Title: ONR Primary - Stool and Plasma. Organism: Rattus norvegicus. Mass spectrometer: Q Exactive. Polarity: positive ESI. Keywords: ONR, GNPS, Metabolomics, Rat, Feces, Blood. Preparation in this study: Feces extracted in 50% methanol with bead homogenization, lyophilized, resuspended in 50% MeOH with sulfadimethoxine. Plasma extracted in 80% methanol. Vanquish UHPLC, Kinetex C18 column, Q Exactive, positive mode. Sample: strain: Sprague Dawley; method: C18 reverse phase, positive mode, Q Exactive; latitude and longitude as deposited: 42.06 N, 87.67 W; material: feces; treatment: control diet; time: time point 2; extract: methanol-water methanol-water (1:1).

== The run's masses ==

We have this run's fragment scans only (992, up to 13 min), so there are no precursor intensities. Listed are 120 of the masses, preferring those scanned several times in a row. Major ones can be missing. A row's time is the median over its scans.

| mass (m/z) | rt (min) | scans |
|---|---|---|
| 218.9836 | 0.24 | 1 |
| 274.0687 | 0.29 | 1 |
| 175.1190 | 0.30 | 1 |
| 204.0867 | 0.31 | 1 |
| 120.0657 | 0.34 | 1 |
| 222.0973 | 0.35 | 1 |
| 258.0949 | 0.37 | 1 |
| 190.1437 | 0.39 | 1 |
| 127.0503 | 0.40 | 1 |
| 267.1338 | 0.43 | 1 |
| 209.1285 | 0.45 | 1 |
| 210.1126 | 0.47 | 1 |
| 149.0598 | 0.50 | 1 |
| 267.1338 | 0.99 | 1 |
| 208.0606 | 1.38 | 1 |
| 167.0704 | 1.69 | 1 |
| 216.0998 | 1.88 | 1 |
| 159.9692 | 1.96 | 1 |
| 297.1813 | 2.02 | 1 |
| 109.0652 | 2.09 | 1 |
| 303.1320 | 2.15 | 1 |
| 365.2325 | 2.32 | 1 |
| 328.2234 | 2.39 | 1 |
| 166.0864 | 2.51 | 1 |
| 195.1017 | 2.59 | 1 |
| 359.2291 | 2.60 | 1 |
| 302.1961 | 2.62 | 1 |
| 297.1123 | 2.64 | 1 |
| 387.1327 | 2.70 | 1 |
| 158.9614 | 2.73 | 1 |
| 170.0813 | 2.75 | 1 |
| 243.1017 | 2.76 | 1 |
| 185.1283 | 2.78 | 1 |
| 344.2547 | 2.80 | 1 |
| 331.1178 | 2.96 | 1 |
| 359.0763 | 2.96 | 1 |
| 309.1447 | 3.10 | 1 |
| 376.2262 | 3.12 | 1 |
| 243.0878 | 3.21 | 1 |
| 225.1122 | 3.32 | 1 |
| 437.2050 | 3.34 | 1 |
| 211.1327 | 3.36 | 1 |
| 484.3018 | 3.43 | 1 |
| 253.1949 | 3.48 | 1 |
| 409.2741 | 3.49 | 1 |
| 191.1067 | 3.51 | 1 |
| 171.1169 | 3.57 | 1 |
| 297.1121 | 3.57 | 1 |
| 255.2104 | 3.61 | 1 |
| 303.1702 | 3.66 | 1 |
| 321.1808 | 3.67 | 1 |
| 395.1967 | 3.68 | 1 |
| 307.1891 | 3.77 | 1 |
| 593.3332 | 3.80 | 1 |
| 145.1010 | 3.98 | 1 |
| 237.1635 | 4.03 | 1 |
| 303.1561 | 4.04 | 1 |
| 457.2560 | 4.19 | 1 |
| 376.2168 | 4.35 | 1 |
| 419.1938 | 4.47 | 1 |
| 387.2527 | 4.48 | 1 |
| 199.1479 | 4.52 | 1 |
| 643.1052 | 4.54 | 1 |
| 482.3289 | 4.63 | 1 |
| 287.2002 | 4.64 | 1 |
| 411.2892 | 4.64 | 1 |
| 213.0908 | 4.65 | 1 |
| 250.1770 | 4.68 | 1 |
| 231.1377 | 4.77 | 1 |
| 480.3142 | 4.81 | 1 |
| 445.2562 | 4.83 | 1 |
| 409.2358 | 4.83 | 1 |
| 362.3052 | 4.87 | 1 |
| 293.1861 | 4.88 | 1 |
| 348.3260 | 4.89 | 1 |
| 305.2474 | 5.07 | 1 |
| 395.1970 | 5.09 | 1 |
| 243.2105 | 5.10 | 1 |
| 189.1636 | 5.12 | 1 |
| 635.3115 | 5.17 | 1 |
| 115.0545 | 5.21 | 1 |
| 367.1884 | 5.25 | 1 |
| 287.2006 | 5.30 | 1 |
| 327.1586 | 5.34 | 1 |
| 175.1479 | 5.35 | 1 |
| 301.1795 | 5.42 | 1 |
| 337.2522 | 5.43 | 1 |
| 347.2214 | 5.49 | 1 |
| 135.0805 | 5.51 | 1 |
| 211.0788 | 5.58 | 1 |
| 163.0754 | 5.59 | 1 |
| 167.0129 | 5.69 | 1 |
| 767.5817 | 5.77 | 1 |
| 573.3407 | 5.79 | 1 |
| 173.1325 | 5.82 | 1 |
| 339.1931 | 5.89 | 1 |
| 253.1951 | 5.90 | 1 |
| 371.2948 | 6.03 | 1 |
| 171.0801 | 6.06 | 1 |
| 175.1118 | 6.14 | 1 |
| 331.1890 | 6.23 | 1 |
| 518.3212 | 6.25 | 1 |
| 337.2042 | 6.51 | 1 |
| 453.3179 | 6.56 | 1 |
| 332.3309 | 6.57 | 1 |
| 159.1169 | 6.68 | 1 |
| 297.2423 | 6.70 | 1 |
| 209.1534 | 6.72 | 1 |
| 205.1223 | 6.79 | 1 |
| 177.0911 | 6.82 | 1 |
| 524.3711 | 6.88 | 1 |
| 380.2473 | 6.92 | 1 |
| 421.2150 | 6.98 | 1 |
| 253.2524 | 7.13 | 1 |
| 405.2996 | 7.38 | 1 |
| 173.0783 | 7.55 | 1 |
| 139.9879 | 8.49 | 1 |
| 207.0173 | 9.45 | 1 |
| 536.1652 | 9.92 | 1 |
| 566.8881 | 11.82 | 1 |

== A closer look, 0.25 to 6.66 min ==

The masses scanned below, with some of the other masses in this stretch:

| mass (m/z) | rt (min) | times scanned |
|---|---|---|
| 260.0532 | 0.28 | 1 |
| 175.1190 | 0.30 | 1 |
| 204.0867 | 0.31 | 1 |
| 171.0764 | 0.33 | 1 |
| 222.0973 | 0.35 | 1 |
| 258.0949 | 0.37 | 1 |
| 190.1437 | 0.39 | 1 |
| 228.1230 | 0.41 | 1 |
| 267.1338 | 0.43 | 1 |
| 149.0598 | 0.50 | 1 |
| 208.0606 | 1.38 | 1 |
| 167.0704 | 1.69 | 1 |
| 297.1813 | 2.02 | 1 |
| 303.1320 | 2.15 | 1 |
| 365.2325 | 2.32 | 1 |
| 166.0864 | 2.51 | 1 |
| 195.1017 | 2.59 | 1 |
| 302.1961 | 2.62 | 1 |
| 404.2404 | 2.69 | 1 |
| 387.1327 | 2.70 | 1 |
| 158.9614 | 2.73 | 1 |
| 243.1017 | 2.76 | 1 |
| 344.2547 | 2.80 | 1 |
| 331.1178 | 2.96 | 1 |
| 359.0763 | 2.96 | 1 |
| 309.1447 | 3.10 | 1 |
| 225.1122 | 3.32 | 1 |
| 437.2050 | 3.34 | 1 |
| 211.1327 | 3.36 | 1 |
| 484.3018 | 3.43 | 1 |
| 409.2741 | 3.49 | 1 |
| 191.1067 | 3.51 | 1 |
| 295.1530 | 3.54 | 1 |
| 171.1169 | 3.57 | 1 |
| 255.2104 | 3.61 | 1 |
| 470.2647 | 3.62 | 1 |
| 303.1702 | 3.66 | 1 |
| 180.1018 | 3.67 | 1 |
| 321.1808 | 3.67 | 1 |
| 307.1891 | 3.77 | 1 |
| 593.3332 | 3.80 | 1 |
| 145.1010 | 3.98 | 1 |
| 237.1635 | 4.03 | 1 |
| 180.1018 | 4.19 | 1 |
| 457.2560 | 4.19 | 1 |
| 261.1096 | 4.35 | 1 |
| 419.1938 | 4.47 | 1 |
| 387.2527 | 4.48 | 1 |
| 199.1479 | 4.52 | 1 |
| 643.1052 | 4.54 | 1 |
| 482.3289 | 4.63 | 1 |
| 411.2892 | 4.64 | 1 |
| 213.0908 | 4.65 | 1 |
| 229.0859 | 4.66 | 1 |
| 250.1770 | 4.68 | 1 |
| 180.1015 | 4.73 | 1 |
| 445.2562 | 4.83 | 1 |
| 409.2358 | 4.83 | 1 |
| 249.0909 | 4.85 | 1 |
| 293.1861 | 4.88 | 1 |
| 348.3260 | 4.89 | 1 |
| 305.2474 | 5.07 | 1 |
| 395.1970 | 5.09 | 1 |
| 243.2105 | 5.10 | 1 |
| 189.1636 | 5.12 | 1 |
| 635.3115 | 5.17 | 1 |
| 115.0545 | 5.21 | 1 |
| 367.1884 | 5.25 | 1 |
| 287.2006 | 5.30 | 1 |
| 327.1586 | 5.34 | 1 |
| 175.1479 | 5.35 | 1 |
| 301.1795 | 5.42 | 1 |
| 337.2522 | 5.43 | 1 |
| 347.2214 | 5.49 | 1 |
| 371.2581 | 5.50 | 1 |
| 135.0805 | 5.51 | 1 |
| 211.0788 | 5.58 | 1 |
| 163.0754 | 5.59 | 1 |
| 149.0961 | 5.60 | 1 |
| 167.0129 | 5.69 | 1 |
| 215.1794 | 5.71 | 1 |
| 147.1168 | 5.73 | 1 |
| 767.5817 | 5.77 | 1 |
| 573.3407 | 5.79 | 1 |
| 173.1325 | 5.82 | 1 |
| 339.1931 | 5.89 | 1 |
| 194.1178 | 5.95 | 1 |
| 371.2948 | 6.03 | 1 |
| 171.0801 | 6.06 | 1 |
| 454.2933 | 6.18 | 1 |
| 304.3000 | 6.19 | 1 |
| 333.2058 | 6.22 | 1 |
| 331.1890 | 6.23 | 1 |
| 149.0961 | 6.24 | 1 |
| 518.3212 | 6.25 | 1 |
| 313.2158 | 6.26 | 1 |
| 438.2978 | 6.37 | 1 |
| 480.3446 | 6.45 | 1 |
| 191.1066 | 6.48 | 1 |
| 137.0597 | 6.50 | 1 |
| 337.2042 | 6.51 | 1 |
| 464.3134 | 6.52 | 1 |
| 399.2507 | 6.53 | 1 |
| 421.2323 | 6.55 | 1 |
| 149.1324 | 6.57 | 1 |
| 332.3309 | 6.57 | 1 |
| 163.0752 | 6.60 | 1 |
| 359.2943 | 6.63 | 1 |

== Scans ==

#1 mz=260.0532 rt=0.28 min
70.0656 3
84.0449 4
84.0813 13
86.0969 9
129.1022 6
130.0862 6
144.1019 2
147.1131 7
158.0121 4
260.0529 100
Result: C8H15KNO6+; most likely C8H15NO6 as [M+K]+. No structure assigned. Estimated probability 0.93. Class: Organooxygen compounds. This ion alone may not settle the call.
Peaks:
  70.0656 C4H8N+ loss of C4H7KO6
  84.0449 C4H6NO+ loss of C4H9KO5
  84.0813 C5H10N+ loss of C3H5KO6
  86.0969 C5H12N+ loss of C3H3KO6
  130.0862 C6H12NO2+ loss of C2H3KO4
  260.0529 precursor

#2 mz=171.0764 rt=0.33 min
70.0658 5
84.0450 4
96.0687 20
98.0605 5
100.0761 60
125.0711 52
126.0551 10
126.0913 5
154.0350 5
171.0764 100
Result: C7H11N2O3+; most likely C7H10N2O3 as [M+H]+. No structure assigned. Estimated probability 0.92.
Ranked candidates for C7H10N2O3 [M+H]+:
  1-methyl-5-imidazolelactic acid, Cn1cncc1CC(O)C(=O)O, p=0.41
  other, p=0.59
Peaks:
  70.0658 C4H8N+ loss of C3H3NO3
  84.0450 C4H6NO+ loss of C3H5NO2
  98.0605 C5H8NO+ loss of C2H3NO2
  100.0761 C5H10NO+ loss of C2HNO2
  125.0711 C6H9N2O+ loss of CH2O2
  126.0551 C6H8NO2+ loss of CH3NO
  171.0764 precursor

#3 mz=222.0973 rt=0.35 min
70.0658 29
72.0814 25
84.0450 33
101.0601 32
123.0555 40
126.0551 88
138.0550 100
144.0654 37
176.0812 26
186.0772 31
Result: Elutes with scan 1, and the two masses fit one molecule, C8H15NO6, as [M+K]+ there and [M+H]+ here. That would make the ion C8H16NO6+.
Peaks:
  70.0658 C4H8N+ loss of C4H8O6
  72.0814 C4H10N+ loss of C4H6O6
  84.0450 C4H6NO+ loss of C4H10O5
  101.0601 C5H9O2+ loss of C3H7NO4
  126.0551 C6H8NO2+
  138.0550 C7H8NO2+
  144.0654 C6H10NO3+ loss of C2H6O3
  186.0772 C8H12NO4+ loss of 2 H2O

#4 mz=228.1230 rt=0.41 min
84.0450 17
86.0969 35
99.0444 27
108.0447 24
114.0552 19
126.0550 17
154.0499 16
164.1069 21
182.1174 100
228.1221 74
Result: Composition C11H18NO4+; not identified further. Estimated probability 1.00. Class: Carboxylic acids and derivatives.
Peaks:
  84.0450 C4H6NO+ loss of C7H12O3
  86.0969 C5H12N+ loss of C6H6O4
  99.0444 C5H7O2+ loss of C6H11NO2
  108.0447 C6H6NO+ loss of C5H12O3
  114.0552 C5H8NO2+ loss of C6H10O2
  126.0550 C6H8NO2+ loss of C5H10O2
  154.0499 C7H8NO3+ loss of C4H10O
  164.1069 C10H14NO+ loss of CH2O2 + H2O
  182.1174 C10H16NO2+ loss of CH2O2
  228.1221 precursor

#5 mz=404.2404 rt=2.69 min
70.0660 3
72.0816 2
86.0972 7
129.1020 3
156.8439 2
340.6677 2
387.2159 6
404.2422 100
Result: C21H35NNaO5+; most likely C21H35NO5 as [M+Na]+. No structure assigned. This ion alone may not settle the call. Estimated probability 0.92.
Peaks:
  70.0660 C4H8N+
  72.0816 C4H10N+
  86.0972 C5H12N+
  387.2159 C21H32NaO5+ loss of NH3
  404.2422 precursor

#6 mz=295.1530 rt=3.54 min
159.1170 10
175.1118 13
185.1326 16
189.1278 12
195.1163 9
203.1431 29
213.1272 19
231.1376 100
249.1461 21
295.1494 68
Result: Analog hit: 5,8-Dihydroxy-3,5,8-trimethyl-4a,5,6,7,7a,8,9,9a-octahydroazuleno[6,5-b]furan-2(4H)-one | CC1=C2CC3C(CCC3(C)O)C(C)(O)CC2OC1=O | [M+H]+ | delta +27.9949 | +CO. 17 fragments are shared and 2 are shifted. Likely C16H22O5, observed as [M+H]+. The formula is firmer than the structure.
Peaks:
  159.1170 C12H15+ loss of C4H8O5
  175.1118 C12H15O+ loss of C4H8O4
  185.1326 C14H17+ loss of C2H6O5
  189.1278 C13H17O+ loss of C3H6O4
  195.1163 C15H15+
  203.1431 C14H19O+ loss of C2H4O4
  213.1272 C15H17O+
  231.1376 C15H19O2+ loss of CH2O2 + H2O

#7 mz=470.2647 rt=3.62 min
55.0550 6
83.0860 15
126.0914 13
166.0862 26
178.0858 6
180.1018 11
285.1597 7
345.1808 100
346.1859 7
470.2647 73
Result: Composition C26H36N3O5+; not identified further. May be an in-source fragment. Estimated probability 0.91.
Peaks:
  55.0550 C4H7+
  83.0860 C6H11+
  126.0914 C7H12NO+
  166.0862 C9H12NO2+
  178.0858 C10H12NO2+
  180.1018 C10H14NO2+
  285.1597 C17H21N2O2+ loss of C9H15NO3
  345.1808 C19H25N2O4+ loss of C7H11NO
  470.2647 precursor

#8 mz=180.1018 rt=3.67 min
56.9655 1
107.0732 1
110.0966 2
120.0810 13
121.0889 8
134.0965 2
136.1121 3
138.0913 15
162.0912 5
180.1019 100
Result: Composition C10H14NO2+; not identified further. Estimated probability 0.99.
Peaks:
  110.0966 C7H12N+ loss of C3H2O2
  120.0810 C8H10N+ loss of C2H4O2
  121.0889 C8H11N+•
  134.0965 C9H12N+ loss of CH2O2
  136.1121 C9H14N+ loss of CO2
  138.0913 C8H12NO+ loss of C2H2O
  162.0912 C10H12NO+ loss of H2O
  180.1019 precursor

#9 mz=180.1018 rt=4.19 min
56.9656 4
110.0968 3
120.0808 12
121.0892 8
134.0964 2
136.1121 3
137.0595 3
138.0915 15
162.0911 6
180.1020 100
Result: Composition C10H14NO2+; not identified further. Estimated probability 0.99.
Peaks:
  110.0968 C7H12N+ loss of C3H2O2
  120.0808 C8H10N+ loss of C2H4O2
  121.0892 C8H11N+•
  134.0964 C9H12N+ loss of CH2O2
  136.1121 C9H14N+ loss of CO2
  137.0595 C8H9O2+ loss of C2H5N
  138.0915 C8H12NO+ loss of C2H2O
  162.0911 C10H12NO+ loss of H2O
  180.1020 precursor

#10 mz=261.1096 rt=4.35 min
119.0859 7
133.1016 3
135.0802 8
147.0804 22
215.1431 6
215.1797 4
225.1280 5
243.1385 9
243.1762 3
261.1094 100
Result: Composition C13H18NaO4+; not identified further. This ion alone may not settle the call. Estimated probability 0.90.
Peaks:
  119.0859 C9H11+ loss of C4H7NaO4
  133.1016 C10H13+ loss of C3H5NaO4
  135.0802 C9H11O+ loss of C4H7NaO3
  147.0804 C10H11O+ loss of C3H7NaO3
  261.1094 precursor

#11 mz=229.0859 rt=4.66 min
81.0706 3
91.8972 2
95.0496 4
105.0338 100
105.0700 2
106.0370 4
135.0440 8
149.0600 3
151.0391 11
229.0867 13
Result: Composition C14H13O3+; not identified further. Estimated probability 1.00.
Peaks:
  95.0496 C6H7O+ loss of C8H6O2
  105.0338 C7H5O+ loss of C7H8O2
  135.0440 C8H7O2+ loss of C6H6O
  151.0391 C8H7O3+ loss of C6H6
  229.0867 precursor

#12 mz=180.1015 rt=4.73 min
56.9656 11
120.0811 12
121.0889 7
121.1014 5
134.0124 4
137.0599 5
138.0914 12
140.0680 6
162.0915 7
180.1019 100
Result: Composition C10H14NO2+; not identified further. Estimated probability 0.99.
Peaks:
  120.0811 C8H10N+ loss of C2H4O2
  121.0889 C8H11N+•
  121.1014 C9H13+ loss of CHNO2
  137.0599 C8H9O2+ loss of C2H5N
  138.0914 C8H12NO+ loss of C2H2O
  162.0915 C10H12NO+ loss of H2O
  180.1019 precursor

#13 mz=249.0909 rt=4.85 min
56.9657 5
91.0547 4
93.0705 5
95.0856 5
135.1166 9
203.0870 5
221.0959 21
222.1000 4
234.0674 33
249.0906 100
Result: Composition C17H13O2+; not identified further. Estimated probability 0.99.
Peaks:
  91.0547 C7H7+ loss of C10H6O2
  221.0959 C16H13O+ loss of CO
  234.0674 C16H10O2+•
  249.0906 precursor

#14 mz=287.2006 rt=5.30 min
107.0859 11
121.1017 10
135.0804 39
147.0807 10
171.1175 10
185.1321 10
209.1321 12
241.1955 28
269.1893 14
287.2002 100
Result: Composition C19H27O2+; not identified further. Estimated probability 0.99.
Ranked candidates for C19H26O2 [M+H]+:
  C=C1C2=CCC(C)C1(C)CCC(C)=CCCC1OC1C2=O, p=0.15
  C=C(C)C1CCC(C)=CCCC(C)=CC(O)CC#CC1=O, p=0.07
  CC(C)C1=C2C(CC1)CCC1(C)C(=O)CC(C=O)=CCC21, p=0.04
  other, p=0.74
Peaks:
  107.0859 C8H11+ loss of C11H16O2
  121.1017 C9H13+ loss of C10H14O2
  135.0804 C9H11O+ loss of C10H16O
  147.0807 C10H11O+ loss of C9H16O
  171.1175 C13H15+ loss of C6H12O2
  185.1321 C14H17+ loss of C5H10O2
  209.1321 C16H17+
  241.1955 C18H25+ loss of CH2O2
  287.2002 precursor

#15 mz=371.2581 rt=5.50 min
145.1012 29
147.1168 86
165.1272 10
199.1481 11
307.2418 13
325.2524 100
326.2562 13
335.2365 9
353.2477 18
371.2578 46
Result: Composition C24H35O3+; not identified further. Estimated probability 1.00. Class: Steroids and steroid derivatives.
Peaks:
  145.1012 C11H13+
  147.1168 C11H15+
  165.1272 C11H17O+
  199.1481 C15H19+ loss of C9H16O3
  307.2418 C23H31+ loss of CH2O2 + H2O
  325.2524 C23H33O+ loss of CH2O2
  335.2365 C24H31O+ loss of 2 H2O
  353.2477 C24H33O2+ loss of H2O
  371.2578 precursor

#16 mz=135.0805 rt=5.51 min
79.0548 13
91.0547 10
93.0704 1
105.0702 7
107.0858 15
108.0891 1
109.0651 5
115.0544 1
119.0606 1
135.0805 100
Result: Composition C9H11O+; not identified further. Estimated probability 1.00.
Peaks:
  79.0548 C6H7+ loss of C3H4O
  91.0547 C7H7+ loss of C2H4O
  93.0704 C7H9+ loss of C2H2O
  105.0702 C8H9+ loss of CH2O
  107.0858 C8H11+ loss of CO
  109.0651 C7H9O+ loss of C2H2
  135.0805 precursor

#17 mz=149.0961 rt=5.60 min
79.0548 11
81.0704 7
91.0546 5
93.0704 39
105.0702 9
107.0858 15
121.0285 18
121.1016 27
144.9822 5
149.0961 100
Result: Composition C10H13O+; not identified further. Estimated probability 1.00.
Peaks:
  79.0548 C6H7+ loss of C4H6O
  81.0704 C6H9+ loss of C4H4O
  91.0546 C7H7+ loss of C3H6O
  93.0704 C7H9+ loss of C3H4O
  105.0702 C8H9+ loss of C2H4O
  107.0858 C8H11+ loss of C2H2O
  121.1016 C9H13+ loss of CO
  149.0961 precursor

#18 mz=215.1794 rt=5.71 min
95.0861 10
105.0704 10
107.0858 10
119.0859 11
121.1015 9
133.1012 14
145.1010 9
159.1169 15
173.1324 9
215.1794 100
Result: Composition C16H23+; not identified further. Estimated probability 1.00.
Peaks:
  95.0861 C7H11+ loss of C9H12
  105.0704 C8H9+ loss of C8H14
  107.0858 C8H11+ loss of C8H12
  119.0859 C9H11+ loss of C7H12
  121.1015 C9H13+ loss of C7H10
  133.1012 C10H13+ loss of C6H10
  145.1010 C11H13+ loss of C5H10
  159.1169 C12H15+ loss of C4H8
  173.1324 C13H17+ loss of C3H6
  215.1794 precursor

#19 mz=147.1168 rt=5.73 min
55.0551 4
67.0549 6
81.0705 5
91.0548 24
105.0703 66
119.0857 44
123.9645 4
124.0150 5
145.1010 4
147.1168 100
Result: Composition C11H15+; not identified further. Estimated probability 1.00.
Peaks:
  55.0551 C4H7+ loss of C7H8
  67.0549 C5H7+ loss of C6H8
  81.0705 C6H9+ loss of C5H6
  91.0548 C7H7+ loss of C4H8
  105.0703 C8H9+ loss of C3H6
  119.0857 C9H11+ loss of C2H4
  147.1168 precursor

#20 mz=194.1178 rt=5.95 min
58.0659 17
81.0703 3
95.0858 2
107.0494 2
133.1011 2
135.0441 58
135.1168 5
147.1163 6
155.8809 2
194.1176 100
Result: Composition C11H16NO2+; not identified further. Estimated probability 1.00.
Peaks:
  58.0659 C3H8N+ loss of C8H8O2
  81.0703 C6H9+ loss of C5H7NO2
  107.0494 C7H7O+ loss of C4H9NO
  135.0441 C8H7O2+ loss of C3H9N
  135.1168 C10H15+ loss of CHNO2
  194.1176 precursor

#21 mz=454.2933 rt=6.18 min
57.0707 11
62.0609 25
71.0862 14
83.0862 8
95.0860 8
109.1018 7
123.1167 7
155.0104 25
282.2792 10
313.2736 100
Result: Fragments are those of a lysophosphatidylethanolamine. Mass fits LPE 16:0, C21H44NO7P, as [M+H]+.
Peaks:
  57.0707 C4H9+
  62.0609 C2H8NO+
  71.0862 C5H11+
  83.0862 C6H11+
  95.0860 C7H11+
  109.1018 C8H13+
  123.1167 C9H15+
  155.0104 C3H8O5P+
  282.2792 C18H36NO+ loss of C3H9O6P
  313.2736 C19H37O3+ loss of C2H8NO4P

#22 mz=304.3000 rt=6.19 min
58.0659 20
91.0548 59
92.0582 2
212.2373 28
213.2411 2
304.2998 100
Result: [M]+ of C21H38N: Benzododecinium, CCCCCCCCCCCC[N+](C)(C)Cc1ccccc1, or an isomer much like it. Estimated probability 0.97. Class: Benzene and substituted derivatives.
Peaks:
  58.0659 C3H8N+
  91.0548 C7H7+
  212.2373 C14H30N+ loss of C7H8
  304.2998 precursor

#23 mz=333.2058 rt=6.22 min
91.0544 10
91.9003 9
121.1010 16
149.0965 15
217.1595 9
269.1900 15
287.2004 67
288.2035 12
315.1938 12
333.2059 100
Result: Composition C20H29O4+; not identified further. Estimated probability 0.99.
Peaks:
  91.0544 C7H7+
  121.1010 C9H13+
  149.0965 C10H13O+ loss of C10H16O3
  217.1595 C15H21O+ loss of C5H8O3
  269.1900 C19H25O+ loss of CH2O2 + H2O
  287.2004 C19H27O2+ loss of CH2O2
  333.2059 precursor

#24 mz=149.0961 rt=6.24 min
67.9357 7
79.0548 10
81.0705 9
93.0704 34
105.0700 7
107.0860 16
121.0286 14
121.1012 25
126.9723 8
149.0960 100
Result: Composition C10H13O+; not identified further. Estimated probability 1.00.
Peaks:
  79.0548 C6H7+ loss of C4H6O
  81.0705 C6H9+ loss of C4H4O
  93.0704 C7H9+ loss of C3H4O
  105.0700 C8H9+ loss of C2H4O
  107.0860 C8H11+ loss of C2H2O
  121.1012 C9H13+ loss of CO
  149.0960 precursor

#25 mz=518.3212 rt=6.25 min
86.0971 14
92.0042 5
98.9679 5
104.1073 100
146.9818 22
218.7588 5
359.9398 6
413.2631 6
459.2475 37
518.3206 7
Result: LPC 16:0, C24H50NO7P, [M+Na]+ (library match). The spectrum gives chain length, not branching or attachment site. (lysophosphatidylcholine).
Peaks:
  86.0971 C5H12N+
  104.1073 C5H14NO+
  146.9818 C2H5NaO4P+
  459.2475 C21H41NaO7P+ loss of C3H9N
  518.3206 precursor

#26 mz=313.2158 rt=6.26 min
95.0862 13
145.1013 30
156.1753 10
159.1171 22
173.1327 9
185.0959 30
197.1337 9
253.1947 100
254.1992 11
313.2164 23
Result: Composition C21H29O2+; not identified further. Estimated probability 1.00.
Peaks:
  95.0862 C7H11+
  145.1013 C11H13+ loss of C10H16O2
  159.1171 C12H15+ loss of C9H14O2
  173.1327 C13H17+ loss of C8H12O2
  185.0959 C13H13O+ loss of C8H16O
  197.1337 C15H17+ loss of C6H12O2
  253.1947 C19H25+ loss of C2H4O2
  313.2164 precursor

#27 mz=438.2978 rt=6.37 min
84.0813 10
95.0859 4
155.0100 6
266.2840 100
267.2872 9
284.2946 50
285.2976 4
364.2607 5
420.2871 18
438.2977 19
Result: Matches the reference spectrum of LPE O-16:1: C21H44NO6P, ion [M+H]+. Belongs to ether lysophosphatidylethanolamine.
Peaks:
  84.0813 C5H10N+
  95.0859 C7H11+
  155.0100 C3H8O5P+
  266.2840 C18H36N+ loss of C3H9O6P
  284.2946 C18H38NO+ loss of C3H7O5P
  364.2607 C18H39NO4P+ loss of C3H6O2
  420.2871 C21H43NO5P+ loss of H2O
  438.2977 precursor

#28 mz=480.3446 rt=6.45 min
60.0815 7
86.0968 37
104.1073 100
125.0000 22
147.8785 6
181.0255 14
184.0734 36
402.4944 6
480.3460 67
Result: Composition C24H51NO6P+; not identified further. Estimated probability 1.00. Class: Glycerophospholipids.
Peaks:
  60.0815 C3H10N+
  86.0968 C5H12N+
  104.1073 C5H14NO+
  125.0000 C2H6O4P+
  181.0255 C5H10O5P+
  184.0734 C5H15NO4P+
  480.3460 precursor

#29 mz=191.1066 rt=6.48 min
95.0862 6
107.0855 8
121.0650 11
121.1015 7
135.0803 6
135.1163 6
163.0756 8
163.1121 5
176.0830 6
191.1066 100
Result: Composition C12H15O2+; not identified further. Estimated probability 1.00.
Peaks:
  95.0862 C7H11+ loss of C5H4O2
  107.0855 C8H11+ loss of C4H4O2
  121.0650 C8H9O+ loss of C4H6O
  121.1015 C9H13+ loss of C3H2O2
  135.0803 C9H11O+ loss of C3H4O
  135.1163 C10H15+ loss of C2O2
  163.0756 C10H11O2+ loss of C2H4
  163.1121 C11H15O+ loss of CO
  176.0830 C11H12O2+•
  191.1066 precursor

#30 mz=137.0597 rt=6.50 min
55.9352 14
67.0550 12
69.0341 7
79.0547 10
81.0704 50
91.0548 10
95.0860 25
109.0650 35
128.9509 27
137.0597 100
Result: Composition C8H9O2+; not identified further. Estimated probability 1.00.
Ranked candidates for C8H8O2 [M+H]+:
  2,5-Dimethyl-1,4-benzoquinone, CC1=CC(=O)C(C)=CC1=O, p=0.08
  Phenylacetic acid, O=C(O)Cc1ccccc1, p=0.05
  other, p=0.87
Peaks:
  67.0550 C5H7+ loss of C3H2O2
  69.0341 C4H5O+ loss of C4H4O
  79.0547 C6H7+ loss of C2H2O2
  81.0704 C6H9+ loss of C2O2
  91.0548 C7H7+ loss of CH2O2
  109.0650 C7H9O+ loss of CO
  137.0597 precursor

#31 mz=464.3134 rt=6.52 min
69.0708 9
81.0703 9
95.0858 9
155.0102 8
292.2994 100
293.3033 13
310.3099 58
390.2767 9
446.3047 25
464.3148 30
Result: C23H47NO6P+; most likely C23H46NO6P as [M+H]+. No structure assigned. Estimated probability 0.96. Class: Glycerophospholipids.
Ranked candidates for C23H46NO6P [M+H]+:
  CCCCCC=CCC=CCCCCCCCCNCCOP(=O)(O)OCC(O)CO (in silico), p=0.13
  other, p=0.87
Peaks:
  69.0708 C5H9+
  81.0703 C6H9+
  95.0858 C7H11+
  155.0102 C3H8O5P+
  292.2994 C20H38N+ loss of C3H9O6P
  310.3099 C20H40NO+ loss of C3H7O5P
  390.2767 C20H41NO4P+ loss of C3H6O2
  446.3047 C23H45NO5P+ loss of H2O
  464.3148 precursor

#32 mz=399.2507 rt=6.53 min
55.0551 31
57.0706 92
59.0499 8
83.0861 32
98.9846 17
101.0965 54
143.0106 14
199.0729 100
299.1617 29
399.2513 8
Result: [M+H]+ of C18H39O7P: Tri(butoxyethyl)phosphate, CCCCOCCOP(=O)(OCCOCCCC)OCCOCCCC. Estimated probability 0.97. Class: Organic phosphoric acids and derivatives.
Ranked candidates for C18H39O7P [M+H]+:
  Tri(butoxyethyl)phosphate, CCCCOCCOP(=O)(OCCOCCCC)OCCOCCCC, p=0.97
  other, p=0.03
Peaks:
  55.0551 C4H7+
  57.0706 C4H9+
  59.0499 C3H7O+
  83.0861 C6H11+
  98.9846 H4O4P+
  101.0965 C6H13O+
  143.0106 C2H8O5P+
  199.0729 C6H16O5P+
  299.1617 C12H28O6P+ loss of C6H12O
  399.2513 precursor

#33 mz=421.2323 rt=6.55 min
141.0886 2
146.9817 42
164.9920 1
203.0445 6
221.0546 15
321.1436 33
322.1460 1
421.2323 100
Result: Comes out with scan 32, and the two masses fit one molecule, C18H39O7P, as [M+H]+ there and [M+Na]+ here. That would make the ion C18H39NaO7P+.
Ranked candidates for C18H39O7P [M+Na]+:
  Tri(butoxyethyl)phosphate, CCCCOCCOP(=O)(OCCOCCCC)OCCOCCCC, p=0.17
  other, p=0.83
Peaks:
  141.0886 C6H14NaO2+
  146.9817 C2H5NaO4P+
  203.0445 C6H13NaO4P+
  221.0546 C6H15NaO5P+
  321.1436 C12H27NaO6P+ loss of C6H12O
  421.2323 precursor

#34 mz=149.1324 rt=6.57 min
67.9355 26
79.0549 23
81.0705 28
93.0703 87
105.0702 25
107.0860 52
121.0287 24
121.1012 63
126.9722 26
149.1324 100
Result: Composition C11H17+; not identified further. Estimated probability 1.00.
Peaks:
  79.0549 C6H7+ loss of C5H10
  81.0705 C6H9+ loss of C5H8
  93.0703 C7H9+ loss of C4H8
  105.0702 C8H9+ loss of C3H8
  107.0860 C8H11+ loss of C3H6
  121.1012 C9H13+ loss of C2H4
  149.1324 precursor

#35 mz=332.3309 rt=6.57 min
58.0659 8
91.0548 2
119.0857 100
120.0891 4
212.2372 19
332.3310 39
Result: Composition C23H42N+; not identified further. Estimated probability 1.00. Class: Benzene and substituted derivatives.
Peaks:
  58.0659 C3H8N+
  119.0857 C9H11+
  212.2372 C14H30N+ loss of C9H12
  332.3310 precursor

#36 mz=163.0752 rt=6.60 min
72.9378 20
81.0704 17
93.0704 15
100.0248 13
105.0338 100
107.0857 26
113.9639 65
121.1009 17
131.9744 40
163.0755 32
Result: Composition C10H11O2+; not identified further. Estimated probability 0.92.
Peaks:
  81.0704 C6H9+ loss of C4H2O2
  93.0704 C7H9+ loss of C3H2O2
  105.0338 C7H5O+ loss of C3H6O
  107.0857 C8H11+ loss of C2O2
  163.0755 precursor

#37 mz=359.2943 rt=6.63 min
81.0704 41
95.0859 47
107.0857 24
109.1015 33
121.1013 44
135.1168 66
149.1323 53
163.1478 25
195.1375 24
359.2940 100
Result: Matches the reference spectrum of Lithocholic acid. Formula C24H40O3, ion [M+H-H2O]+, structure CC(CCC(=O)O)C1CCC2C3CCC4CC(O)CCC4(C)C3CCC12C. (Lipids and lipid-like molecules > Steroids and steroid derivatives).
Peaks:
  81.0704 C6H9+
  95.0859 C7H11+
  107.0857 C8H11+
  109.1015 C8H13+
  121.1013 C9H13+
  135.1168 C10H15+
  149.1323 C11H17+
  163.1478 C12H19+ loss of C12H20O2
  195.1375 C12H19O2+ loss of C12H20
  359.2940 precursor

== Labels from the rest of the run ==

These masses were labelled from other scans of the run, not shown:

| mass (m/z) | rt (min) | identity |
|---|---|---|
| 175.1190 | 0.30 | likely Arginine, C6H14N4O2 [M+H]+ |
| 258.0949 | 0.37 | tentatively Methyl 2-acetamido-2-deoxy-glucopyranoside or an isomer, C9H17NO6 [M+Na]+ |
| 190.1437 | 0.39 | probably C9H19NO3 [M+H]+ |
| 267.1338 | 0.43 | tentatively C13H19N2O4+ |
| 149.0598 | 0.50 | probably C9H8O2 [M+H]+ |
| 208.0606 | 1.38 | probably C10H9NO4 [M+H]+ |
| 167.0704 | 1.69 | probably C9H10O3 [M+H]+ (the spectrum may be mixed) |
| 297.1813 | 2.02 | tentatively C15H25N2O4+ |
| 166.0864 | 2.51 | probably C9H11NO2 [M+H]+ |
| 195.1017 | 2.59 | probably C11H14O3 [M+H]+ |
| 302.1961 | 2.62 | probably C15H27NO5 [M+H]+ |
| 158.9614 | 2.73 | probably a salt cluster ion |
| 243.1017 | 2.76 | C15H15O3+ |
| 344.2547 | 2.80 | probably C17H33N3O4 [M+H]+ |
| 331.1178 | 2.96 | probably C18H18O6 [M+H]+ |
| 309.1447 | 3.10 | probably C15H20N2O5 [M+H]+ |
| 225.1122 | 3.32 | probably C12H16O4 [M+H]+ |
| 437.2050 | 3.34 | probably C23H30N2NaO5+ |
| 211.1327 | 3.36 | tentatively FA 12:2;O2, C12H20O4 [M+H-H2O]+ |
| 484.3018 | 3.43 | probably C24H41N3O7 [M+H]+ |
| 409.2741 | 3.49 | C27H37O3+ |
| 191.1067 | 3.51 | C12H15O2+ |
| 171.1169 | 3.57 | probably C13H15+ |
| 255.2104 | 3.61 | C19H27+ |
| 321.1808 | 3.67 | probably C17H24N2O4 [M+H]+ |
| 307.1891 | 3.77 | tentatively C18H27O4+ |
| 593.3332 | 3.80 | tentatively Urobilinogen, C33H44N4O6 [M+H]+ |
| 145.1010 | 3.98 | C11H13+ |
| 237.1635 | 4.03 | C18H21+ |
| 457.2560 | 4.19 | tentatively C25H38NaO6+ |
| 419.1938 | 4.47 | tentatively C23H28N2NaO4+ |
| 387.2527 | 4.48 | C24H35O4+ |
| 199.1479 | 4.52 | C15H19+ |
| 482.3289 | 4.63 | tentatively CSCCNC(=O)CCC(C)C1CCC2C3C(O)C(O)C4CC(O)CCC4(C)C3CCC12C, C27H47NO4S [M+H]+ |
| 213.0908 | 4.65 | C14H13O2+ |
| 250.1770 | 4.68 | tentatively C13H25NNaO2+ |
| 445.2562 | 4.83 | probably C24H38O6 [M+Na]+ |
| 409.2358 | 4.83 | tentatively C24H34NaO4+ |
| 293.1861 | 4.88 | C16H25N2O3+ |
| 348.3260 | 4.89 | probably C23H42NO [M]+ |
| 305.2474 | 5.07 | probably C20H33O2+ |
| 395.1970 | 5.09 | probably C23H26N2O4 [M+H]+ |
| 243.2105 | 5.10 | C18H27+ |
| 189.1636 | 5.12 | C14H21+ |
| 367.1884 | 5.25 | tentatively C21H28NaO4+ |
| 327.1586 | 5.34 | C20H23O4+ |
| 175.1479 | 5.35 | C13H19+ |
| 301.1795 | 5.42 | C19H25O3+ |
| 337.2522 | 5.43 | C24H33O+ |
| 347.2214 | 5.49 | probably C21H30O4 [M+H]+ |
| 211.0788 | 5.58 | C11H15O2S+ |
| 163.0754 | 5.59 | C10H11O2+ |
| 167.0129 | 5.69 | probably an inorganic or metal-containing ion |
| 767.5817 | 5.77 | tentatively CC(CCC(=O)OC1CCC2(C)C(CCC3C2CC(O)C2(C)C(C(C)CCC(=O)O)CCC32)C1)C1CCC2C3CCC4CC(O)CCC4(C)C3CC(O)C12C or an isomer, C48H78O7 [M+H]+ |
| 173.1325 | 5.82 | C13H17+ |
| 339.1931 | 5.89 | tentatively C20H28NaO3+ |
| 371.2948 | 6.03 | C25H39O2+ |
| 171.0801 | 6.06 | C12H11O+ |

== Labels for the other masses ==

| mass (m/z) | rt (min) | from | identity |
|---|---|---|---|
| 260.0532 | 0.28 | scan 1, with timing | probably [M+K]+ of the molecule that gives 222.0973 (C8H15NO6) |
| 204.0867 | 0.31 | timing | probably [M+H-H2O]+ of the molecule that gives 222.0973 (C8H15NO6) |
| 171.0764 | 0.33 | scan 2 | probably C7H10N2O3 [M+H]+ |
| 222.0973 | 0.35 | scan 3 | probably C8H15NO6 [M+H]+ |
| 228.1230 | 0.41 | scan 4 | C11H18NO4+ |
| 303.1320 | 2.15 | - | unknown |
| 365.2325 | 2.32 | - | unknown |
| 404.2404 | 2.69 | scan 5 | probably C21H35NO5 [M+Na]+ |
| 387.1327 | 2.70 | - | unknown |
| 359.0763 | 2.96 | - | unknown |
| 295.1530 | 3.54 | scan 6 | probably C16H22O5 [M+H]+ |
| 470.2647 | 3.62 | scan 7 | probably C26H36N3O5+ |
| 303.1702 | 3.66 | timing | probably [M+H-H2O]+ of the molecule that gives 321.1808 (C17H24N2O4) |
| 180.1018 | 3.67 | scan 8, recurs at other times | C10H14NO2+ (perhaps background, or a peak's tail) |
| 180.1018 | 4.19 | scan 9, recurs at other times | C10H14NO2+ (perhaps background, or a peak's tail) |
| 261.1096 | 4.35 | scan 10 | probably C13H18NaO4+ |
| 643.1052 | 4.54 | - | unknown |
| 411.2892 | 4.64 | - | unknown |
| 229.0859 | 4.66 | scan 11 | C14H13O3+ |
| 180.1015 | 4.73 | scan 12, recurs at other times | C10H14NO2+ (perhaps background, or a peak's tail) |
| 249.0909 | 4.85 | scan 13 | C17H13O2+ |
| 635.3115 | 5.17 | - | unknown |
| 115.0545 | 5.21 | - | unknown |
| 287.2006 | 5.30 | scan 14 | C19H27O2+ |
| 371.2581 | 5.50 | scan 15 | C24H35O3+ |
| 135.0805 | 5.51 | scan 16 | C9H11O+ |
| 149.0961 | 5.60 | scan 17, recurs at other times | C10H13O+ (perhaps background, or a peak's tail) |
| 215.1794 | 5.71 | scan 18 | C16H23+ |
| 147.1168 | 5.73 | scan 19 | C11H15+ |
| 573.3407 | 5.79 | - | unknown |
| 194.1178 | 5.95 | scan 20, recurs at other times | C11H16NO2+ (perhaps background, or a peak's tail) |
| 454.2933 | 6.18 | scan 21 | LPE 16:0, C21H44NO7P [M+H]+ |
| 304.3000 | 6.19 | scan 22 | Benzododecinium or an isomer, C21H38N [M]+, usually a lab contaminant |
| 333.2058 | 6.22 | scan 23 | C20H29O4+ |
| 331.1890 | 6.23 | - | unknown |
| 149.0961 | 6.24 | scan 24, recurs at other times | C10H13O+ (perhaps background, or a peak's tail) |
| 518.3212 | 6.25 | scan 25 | putatively LPC 16:0, C24H50NO7P [M+Na]+ |
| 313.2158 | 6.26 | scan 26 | C21H29O2+ |
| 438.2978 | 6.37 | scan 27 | putatively LPE O-16:1, C21H44NO6P [M+H]+ |
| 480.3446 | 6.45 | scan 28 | C24H51NO6P+ |
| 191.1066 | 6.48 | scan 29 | C12H15O2+ |
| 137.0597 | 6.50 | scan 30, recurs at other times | C8H9O2+ (perhaps background, or a peak's tail) |
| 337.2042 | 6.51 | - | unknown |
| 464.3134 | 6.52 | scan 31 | probably C23H46NO6P [M+H]+ |
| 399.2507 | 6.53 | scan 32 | Tri(butoxyethyl)phosphate, C18H39O7P [M+H]+, usually a lab contaminant |
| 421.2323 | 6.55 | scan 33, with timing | probably [M+Na]+ of the molecule that gives 399.2507 (Tri(butoxyethyl)phosphate), usually a lab contaminant |
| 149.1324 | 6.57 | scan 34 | C11H17+ |
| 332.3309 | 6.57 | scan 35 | C23H42N+ |
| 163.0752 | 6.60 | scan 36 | C10H11O2+ |
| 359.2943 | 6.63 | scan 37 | putatively Lithocholic acid, C24H40O3 [M+H-H2O]+ |

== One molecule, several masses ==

- At 0.35 min, 3 masses probably come from one molecule, C8H15NO6: 222.0973 [M+H]+, 260.0532 [M+K]+ and 204.0867 [M+H-H2O]+.
- At 3.67 min, 2 masses probably come from one molecule, C17H24N2O4: 321.1808 [M+H]+ and 303.1702 [M+H-H2O]+.
- At 6.53 min, 2 masses probably come from one molecule, Tri(butoxyethyl)phosphate (C18H39O7P), usually a lab contaminant: 399.2507 [M+H]+ and 421.2323 [M+Na]+.